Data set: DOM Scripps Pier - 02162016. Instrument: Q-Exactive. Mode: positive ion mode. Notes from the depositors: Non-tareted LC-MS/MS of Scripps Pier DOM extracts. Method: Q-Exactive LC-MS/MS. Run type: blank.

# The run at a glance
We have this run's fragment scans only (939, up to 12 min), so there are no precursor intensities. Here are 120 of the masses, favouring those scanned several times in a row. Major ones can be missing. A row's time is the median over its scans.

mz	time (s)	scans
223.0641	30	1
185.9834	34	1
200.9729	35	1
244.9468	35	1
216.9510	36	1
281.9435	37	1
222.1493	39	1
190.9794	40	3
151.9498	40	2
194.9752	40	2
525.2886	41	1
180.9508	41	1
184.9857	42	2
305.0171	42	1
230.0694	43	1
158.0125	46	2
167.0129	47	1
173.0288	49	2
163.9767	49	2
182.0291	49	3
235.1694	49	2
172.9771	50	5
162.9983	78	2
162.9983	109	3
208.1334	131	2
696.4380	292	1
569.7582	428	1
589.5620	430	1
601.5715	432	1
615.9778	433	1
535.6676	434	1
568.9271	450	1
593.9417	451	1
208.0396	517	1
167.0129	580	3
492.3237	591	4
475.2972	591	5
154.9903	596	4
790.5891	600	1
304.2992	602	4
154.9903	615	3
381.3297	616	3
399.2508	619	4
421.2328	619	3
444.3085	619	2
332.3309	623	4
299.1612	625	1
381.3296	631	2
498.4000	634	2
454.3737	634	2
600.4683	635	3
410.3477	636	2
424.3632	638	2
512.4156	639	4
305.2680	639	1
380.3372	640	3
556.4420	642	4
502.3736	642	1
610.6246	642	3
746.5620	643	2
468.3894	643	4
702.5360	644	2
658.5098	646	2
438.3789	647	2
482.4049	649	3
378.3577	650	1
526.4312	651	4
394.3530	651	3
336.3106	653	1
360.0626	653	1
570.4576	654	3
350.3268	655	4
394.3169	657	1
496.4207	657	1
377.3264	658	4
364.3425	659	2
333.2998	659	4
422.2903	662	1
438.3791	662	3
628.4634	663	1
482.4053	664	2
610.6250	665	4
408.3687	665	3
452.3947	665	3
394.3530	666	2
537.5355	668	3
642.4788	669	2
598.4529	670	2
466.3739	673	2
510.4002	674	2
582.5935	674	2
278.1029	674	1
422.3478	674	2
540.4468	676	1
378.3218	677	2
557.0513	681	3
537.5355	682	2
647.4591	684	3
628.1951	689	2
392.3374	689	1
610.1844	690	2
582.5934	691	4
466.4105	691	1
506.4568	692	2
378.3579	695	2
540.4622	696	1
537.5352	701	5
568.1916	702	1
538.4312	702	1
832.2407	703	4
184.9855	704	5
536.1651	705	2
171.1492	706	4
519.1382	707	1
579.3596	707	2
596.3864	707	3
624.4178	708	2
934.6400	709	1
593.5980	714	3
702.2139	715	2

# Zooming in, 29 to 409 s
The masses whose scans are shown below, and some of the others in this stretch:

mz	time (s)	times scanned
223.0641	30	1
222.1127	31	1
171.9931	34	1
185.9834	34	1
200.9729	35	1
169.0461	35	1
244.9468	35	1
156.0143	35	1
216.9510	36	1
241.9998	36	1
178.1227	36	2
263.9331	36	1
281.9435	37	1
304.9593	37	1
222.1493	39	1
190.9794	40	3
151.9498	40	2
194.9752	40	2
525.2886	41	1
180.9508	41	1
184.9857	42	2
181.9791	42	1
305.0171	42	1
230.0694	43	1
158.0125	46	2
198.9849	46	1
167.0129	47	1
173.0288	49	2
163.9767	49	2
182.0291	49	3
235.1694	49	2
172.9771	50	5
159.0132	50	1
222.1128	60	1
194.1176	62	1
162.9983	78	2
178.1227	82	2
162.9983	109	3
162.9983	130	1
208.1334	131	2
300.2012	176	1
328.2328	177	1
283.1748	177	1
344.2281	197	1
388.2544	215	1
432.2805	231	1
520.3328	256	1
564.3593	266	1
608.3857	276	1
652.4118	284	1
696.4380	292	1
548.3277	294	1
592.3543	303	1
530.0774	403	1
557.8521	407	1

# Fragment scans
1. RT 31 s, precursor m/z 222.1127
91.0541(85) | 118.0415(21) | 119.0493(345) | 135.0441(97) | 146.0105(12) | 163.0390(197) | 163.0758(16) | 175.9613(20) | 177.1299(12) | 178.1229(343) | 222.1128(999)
The ion is C12H16NO3+. Confidence 1.00.
Peak formulas, by exact mass:
  91.0541 = C7H7+
  119.0493 = C8H7O+
  135.0441 = C8H7O2+ loss of C4H9NO
  163.0390 = C9H7O3+ loss of C3H9N
  163.0758 = C10H11O2+ loss of C2H5NO
  178.1229 = C11H16NO+ loss of CO2
  222.1128 = precursor

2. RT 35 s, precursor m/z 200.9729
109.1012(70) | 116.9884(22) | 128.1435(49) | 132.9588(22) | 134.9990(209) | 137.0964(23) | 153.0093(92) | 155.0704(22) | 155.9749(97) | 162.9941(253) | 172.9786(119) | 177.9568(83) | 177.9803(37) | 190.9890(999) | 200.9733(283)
Likely calcium adduct ion: CaC8H3NO3+. A better scan would help confirm this. Confidence 0.91.

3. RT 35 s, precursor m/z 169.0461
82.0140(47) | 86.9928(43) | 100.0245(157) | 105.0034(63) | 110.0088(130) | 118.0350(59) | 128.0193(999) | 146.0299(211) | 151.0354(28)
Likely magnesium adduct ion: MgC5H9N2O3+. Confidence 0.93.

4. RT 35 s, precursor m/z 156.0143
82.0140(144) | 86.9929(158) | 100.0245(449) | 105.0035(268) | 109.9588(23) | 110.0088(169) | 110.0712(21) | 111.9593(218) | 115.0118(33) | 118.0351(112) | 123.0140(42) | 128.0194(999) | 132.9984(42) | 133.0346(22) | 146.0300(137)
Likely magnesium adduct ion: MgC4H6NO4+. Confidence 0.95.

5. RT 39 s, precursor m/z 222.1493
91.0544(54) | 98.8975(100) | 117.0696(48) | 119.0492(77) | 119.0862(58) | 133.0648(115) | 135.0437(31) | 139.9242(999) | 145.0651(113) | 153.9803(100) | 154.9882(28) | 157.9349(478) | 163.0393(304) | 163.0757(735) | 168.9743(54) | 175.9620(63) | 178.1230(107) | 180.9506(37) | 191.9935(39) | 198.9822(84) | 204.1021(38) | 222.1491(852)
Ion formula probably C13H20NO2+.

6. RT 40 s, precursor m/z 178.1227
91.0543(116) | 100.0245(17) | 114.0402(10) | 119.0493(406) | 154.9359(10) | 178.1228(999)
The ion is C11H16NO+. Confidence 1.00.
Peak formulas, by exact mass:
  91.0543 = C7H7+ loss of C4H9NO
  119.0493 = C8H7O+ loss of C3H9N
  178.1228 = precursor
Candidates for C11H16NO [M]+, with the chance of each:
  0.18 trimethyl(phenacyl)azanium, C[N+](C)(C)CC(=O)c1ccccc1
  0.05 (2-formylphenyl)methyl-trimethylazanium, C[N+](C)(C)Cc1ccccc1C=O
  0.05 [(E)-2-(4-hydroxyphenyl)ethenyl]-trimethylazanium, C[N+](C)(C)C=Cc1ccc(O)cc1
  0.72 other

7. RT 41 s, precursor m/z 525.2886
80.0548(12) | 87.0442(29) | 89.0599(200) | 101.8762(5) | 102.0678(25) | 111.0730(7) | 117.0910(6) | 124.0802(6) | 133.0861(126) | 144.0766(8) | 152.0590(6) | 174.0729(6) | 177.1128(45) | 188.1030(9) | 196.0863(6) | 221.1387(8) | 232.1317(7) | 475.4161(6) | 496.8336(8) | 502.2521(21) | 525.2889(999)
Tentatively undecaethylene glycol, OCCOCCOCCOCCOCCOCCOCCOCCOCCOCCOCCO or a related isomer (C22H46O12, [M+Na]+). Confidence 0.59.
Peak formulas, by exact mass:
  87.0442 = C4H7O2+
  89.0599 = C4H9O2+
  133.0861 = C6H13O3+
  177.1128 = C8H17O4+
  525.2889 = precursor
Candidates for C22H46O12 [M+Na]+, with the chance of each:
  0.35 undecaethylene glycol, OCCOCCOCCOCCOCCOCCOCCOCCOCCOCCOCCO
  0.65 other

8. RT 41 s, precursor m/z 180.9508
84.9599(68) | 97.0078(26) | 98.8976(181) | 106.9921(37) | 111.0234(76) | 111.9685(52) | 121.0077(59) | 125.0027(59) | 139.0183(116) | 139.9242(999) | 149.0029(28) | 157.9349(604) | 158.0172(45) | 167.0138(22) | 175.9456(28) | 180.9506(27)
Likely inorganic or metal-containing ion. Confidence 0.80.

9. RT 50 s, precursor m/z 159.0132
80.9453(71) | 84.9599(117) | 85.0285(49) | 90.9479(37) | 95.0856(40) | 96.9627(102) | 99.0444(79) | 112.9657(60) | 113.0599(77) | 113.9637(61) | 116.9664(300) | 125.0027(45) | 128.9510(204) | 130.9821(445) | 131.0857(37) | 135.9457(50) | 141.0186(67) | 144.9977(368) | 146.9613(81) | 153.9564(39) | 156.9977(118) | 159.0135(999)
Likely inorganic or metal-containing ion. Confidence 0.80.

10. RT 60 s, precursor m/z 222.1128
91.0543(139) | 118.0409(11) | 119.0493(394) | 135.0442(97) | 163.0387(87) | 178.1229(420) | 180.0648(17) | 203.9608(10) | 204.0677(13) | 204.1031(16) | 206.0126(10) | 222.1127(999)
The ion is C12H16NO3+. Confidence 1.00.
Peak formulas, by exact mass:
  91.0543 = C7H7+
  119.0493 = C8H7O+
  135.0442 = C8H7O2+ loss of C4H9NO
  163.0387 = C9H7O3+ loss of C3H9N
  178.1229 = C11H16NO+ loss of CO2
  180.0648 = C9H10NO3+ loss of C3H6
  222.1127 = precursor

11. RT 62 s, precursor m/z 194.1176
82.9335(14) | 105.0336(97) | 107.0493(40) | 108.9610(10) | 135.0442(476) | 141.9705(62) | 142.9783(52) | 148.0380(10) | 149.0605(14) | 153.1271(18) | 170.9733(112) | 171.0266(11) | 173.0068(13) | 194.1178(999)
The ion is C11H16NO2+. Confidence 0.99.
Peak formulas, by exact mass:
  105.0336 = C7H5O+ loss of C4H11NO
  107.0493 = C7H7O+ loss of C4H9NO
  135.0442 = C8H7O2+ loss of C3H9N
  194.1178 = precursor

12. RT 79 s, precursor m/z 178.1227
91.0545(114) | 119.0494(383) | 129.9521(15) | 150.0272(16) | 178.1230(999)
The ion is C11H16NO+. Confidence 1.00.
Peak formulas, by exact mass:
  91.0545 = C7H7+ loss of C4H9NO
  119.0494 = C8H7O+ loss of C3H9N
  178.1230 = precursor
Candidates for C11H16NO [M]+, with the chance of each:
  0.21 trimethyl(phenacyl)azanium, C[N+](C)(C)CC(=O)c1ccccc1
  0.79 other

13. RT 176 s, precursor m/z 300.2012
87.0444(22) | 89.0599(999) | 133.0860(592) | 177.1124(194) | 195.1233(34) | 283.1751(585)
Best structure, with high confidence: Hexaethylene glycol, OCCOCCOCCOCCOCCOCCO (C12H26O7, [M+NH4]+). Confidence 0.95.
Peak formulas, by exact mass:
  89.0599 = C4H9O2+
  133.0860 = C6H13O3+
  283.1751 = C12H27O7+ loss of NH3
Candidates for C12H26O7 [M+NH4]+, with the chance of each:
  0.95 Hexaethylene glycol, OCCOCCOCCOCCOCCOCCO
  0.05 other

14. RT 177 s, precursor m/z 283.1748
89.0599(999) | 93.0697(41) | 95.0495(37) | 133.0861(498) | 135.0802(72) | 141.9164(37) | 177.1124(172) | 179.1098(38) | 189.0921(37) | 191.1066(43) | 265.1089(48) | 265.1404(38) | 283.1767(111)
Elutes with scan 13, and together they fit one molecule, C12H26O7, as [M+NH4]+ there and [M+H]+ here. [M+H]+ of C12H26O7, probably Hexaethylene glycol, OCCOCCOCCOCCOCCOCCO. Confidence 0.81. Likely class: Organooxygen compounds.
Peak formulas, by exact mass:
  89.0599 = C4H9O2+
  93.0697 = C7H9+
  133.0861 = C6H13O3+
  135.0802 = C9H11O+
  177.1124 = C8H17O4+
  283.1767 = precursor
Candidates for C12H26O7 [M+H]+, with the chance of each:
  0.81 Hexaethylene glycol, OCCOCCOCCOCCOCCOCCO
  0.19 other

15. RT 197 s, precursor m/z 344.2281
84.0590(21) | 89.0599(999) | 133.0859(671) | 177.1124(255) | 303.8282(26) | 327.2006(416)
Best structure, with high confidence: heptaethylene glycol, OCCOCCOCCOCCOCCOCCOCCO (C14H30O8, [M+NH4]+). Confidence 0.96. Likely class: Organooxygen compounds.
Peak formulas, by exact mass:
  89.0599 = C4H9O2+
  133.0859 = C6H13O3+
  177.1124 = C8H17O4+
  327.2006 = C14H31O8+ loss of NH3
Candidates for C14H30O8 [M+NH4]+, with the chance of each:
  0.96 heptaethylene glycol, OCCOCCOCCOCCOCCOCCOCCO
  0.04 other

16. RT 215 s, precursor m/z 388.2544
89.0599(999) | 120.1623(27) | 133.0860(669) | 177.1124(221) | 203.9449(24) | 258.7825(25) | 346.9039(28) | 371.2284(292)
Best structure, with high confidence: Octaethylene glycol, OCCOCCOCCOCCOCCOCCOCCOCCO (C16H34O9, [M+NH4]+). Confidence 0.91. Likely class: Organooxygen compounds.
Peak formulas, by exact mass:
  89.0599 = C4H9O2+
  133.0860 = C6H13O3+
  177.1124 = C8H17O4+
  371.2284 = C16H35O9+ loss of NH3
Candidates for C16H34O9 [M+NH4]+, with the chance of each:
  0.91 Octaethylene glycol, OCCOCCOCCOCCOCCOCCOCCOCCO
  0.09 other

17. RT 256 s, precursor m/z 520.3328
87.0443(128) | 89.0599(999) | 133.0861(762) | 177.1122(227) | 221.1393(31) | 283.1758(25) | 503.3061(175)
C22H46O12, seen as [M+NH4]+. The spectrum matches undecaethylene glycol, C(CO)OCCOCCOCCOCCOCCOCCOCCOCCOCCOCCO (MSI level 2). Compound class: Organic oxygen compounds / Organooxygen compounds.
Peak formulas, by exact mass:
  87.0443 = C4H7O2+
  89.0599 = C4H9O2+
  133.0861 = C6H13O3+
  177.1122 = C8H17O4+
  221.1393 = C10H21O5+
  503.3061 = C22H47O12+ loss of NH3

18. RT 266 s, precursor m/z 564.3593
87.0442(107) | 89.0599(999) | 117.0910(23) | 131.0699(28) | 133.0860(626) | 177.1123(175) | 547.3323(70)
Putatively dodecaethylene glycol (C24H50O13, [M+NH4]+): OCCOCCOCCOCCOCCOCCOCCOCCOCCOCCOCCOCCO.
Peak formulas, by exact mass:
  87.0442 = C4H7O2+
  89.0599 = C4H9O2+
  117.0910 = C6H13O2+
  131.0699 = C6H11O3+
  133.0860 = C6H13O3+
  177.1123 = C8H17O4+
  547.3323 = C24H51O13+ loss of NH3

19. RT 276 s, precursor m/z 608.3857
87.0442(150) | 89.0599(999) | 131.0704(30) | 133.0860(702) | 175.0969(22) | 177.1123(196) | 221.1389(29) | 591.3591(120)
Tentative: HO-PEG13-OH (C26H54O14, [M+NH4]+), OCCOCCOCCOCCOCCOCCOCCOCCOCCOCCOCCOCCOCCO, or a close isomer.
Peak formulas, by exact mass:
  87.0442 = C4H7O2+
  89.0599 = C4H9O2+
  133.0860 = C6H13O3+
  177.1123 = C8H17O4+
  221.1389 = C10H21O5+

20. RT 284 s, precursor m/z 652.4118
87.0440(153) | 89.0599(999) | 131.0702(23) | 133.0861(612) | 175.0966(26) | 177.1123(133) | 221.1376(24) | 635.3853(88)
Level 3: C28H58O15 | [M+NH4]+ | HO-PEG14-OH or isomer | OCCOCCOCCOCCOCCOCCOCCOCCOCCOCCOCCOCCOCCOCCO.
Peak formulas, by exact mass:
  87.0440 = C4H7O2+
  89.0599 = C4H9O2+
  131.0702 = C6H11O3+
  133.0861 = C6H13O3+
  175.0966 = C8H15O4+
  177.1123 = C8H17O4+
  221.1376 = C10H21O5+
  635.3853 = C28H59O15+ loss of NH3

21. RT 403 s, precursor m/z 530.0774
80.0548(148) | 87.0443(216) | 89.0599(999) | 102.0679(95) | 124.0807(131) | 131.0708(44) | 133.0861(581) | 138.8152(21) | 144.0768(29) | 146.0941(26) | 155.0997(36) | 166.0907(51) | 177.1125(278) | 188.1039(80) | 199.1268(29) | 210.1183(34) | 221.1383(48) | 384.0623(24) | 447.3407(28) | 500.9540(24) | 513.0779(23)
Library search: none. Formula: undetermined. By mass alone: 89.0599 C4H9O2+, 87.0443 C4H7O2+. Possible markers: 89.0599 (polyethylene glycol unit).

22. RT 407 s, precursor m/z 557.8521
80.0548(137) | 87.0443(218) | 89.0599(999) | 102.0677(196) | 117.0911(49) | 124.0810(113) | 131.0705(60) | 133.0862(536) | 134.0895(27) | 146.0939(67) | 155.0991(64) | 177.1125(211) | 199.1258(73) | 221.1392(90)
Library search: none. Formula: undetermined. By mass alone: 89.0599 C4H9O2+, 87.0443 C4H7O2+. Possible markers: 89.0599 (polyethylene glycol unit).

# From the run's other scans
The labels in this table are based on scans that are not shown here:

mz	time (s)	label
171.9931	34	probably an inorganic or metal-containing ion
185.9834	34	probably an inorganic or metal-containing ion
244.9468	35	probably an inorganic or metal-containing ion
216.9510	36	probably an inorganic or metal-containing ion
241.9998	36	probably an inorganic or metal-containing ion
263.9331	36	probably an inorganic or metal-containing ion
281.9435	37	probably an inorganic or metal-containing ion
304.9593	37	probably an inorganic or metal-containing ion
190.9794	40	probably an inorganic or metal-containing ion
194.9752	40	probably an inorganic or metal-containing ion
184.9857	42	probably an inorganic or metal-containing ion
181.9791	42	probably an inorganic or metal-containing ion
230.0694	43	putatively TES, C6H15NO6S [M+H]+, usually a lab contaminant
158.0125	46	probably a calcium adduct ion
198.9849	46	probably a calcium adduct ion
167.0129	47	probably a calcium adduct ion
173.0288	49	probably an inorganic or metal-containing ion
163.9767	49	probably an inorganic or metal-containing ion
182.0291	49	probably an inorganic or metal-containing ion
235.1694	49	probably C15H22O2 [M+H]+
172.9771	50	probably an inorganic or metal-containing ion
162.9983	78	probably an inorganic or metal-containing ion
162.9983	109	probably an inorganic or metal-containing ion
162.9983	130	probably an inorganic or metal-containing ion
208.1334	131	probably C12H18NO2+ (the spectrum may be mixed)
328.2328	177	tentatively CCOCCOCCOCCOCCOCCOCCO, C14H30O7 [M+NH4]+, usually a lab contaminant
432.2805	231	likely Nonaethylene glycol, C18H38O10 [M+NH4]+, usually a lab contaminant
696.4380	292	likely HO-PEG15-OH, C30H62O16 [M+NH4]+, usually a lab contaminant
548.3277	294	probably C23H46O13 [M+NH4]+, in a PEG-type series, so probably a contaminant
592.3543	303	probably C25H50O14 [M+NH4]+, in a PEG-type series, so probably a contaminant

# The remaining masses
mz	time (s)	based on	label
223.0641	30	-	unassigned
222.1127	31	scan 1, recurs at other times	C12H16NO3+ (perhaps background, or a peak's tail)
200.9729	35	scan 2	probably a calcium adduct ion
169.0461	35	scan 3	probably a magnesium adduct ion
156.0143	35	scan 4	probably a magnesium adduct ion
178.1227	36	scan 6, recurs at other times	C11H16NO+ (perhaps background, or a peak's tail)
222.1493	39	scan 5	tentatively C13H20NO2+
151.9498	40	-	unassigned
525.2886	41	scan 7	tentatively undecaethylene glycol or an isomer, C22H46O12 [M+Na]+, usually a lab contaminant
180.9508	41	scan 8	probably an inorganic or metal-containing ion
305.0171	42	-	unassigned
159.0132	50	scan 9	probably an inorganic or metal-containing ion
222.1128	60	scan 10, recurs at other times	C12H16NO3+ (perhaps background, or a peak's tail)
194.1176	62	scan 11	C11H16NO2+
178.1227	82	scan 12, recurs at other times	C11H16NO+ (perhaps background, or a peak's tail)
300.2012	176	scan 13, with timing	probably [M+NH4]+ of the molecule that gives 283.1748 (likely Hexaethylene glycol), usually a lab contaminant
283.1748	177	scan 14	likely Hexaethylene glycol, C12H26O7 [M+H]+, usually a lab contaminant
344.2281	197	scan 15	heptaethylene glycol, C14H30O8 [M+NH4]+, usually a lab contaminant
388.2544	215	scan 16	Octaethylene glycol, C16H34O9 [M+NH4]+, usually a lab contaminant
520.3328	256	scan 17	putatively undecaethylene glycol, C22H46O12 [M+NH4]+, usually a lab contaminant
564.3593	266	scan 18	putatively dodecaethylene glycol, C24H50O13 [M+NH4]+, usually a lab contaminant
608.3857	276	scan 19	tentatively HO-PEG13-OH or an isomer, C26H54O14 [M+NH4]+, usually a lab contaminant
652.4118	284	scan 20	tentatively HO-PEG14-OH or an isomer, C28H58O15 [M+NH4]+, usually a lab contaminant
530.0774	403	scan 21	unassigned
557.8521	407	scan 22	unassigned

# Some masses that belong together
- At 177 s, 2 masses probably come from one molecule, likely Hexaethylene glycol (C12H26O7), usually a lab contaminant: 283.1748 [M+H]+ and 300.2012 [M+NH4]+.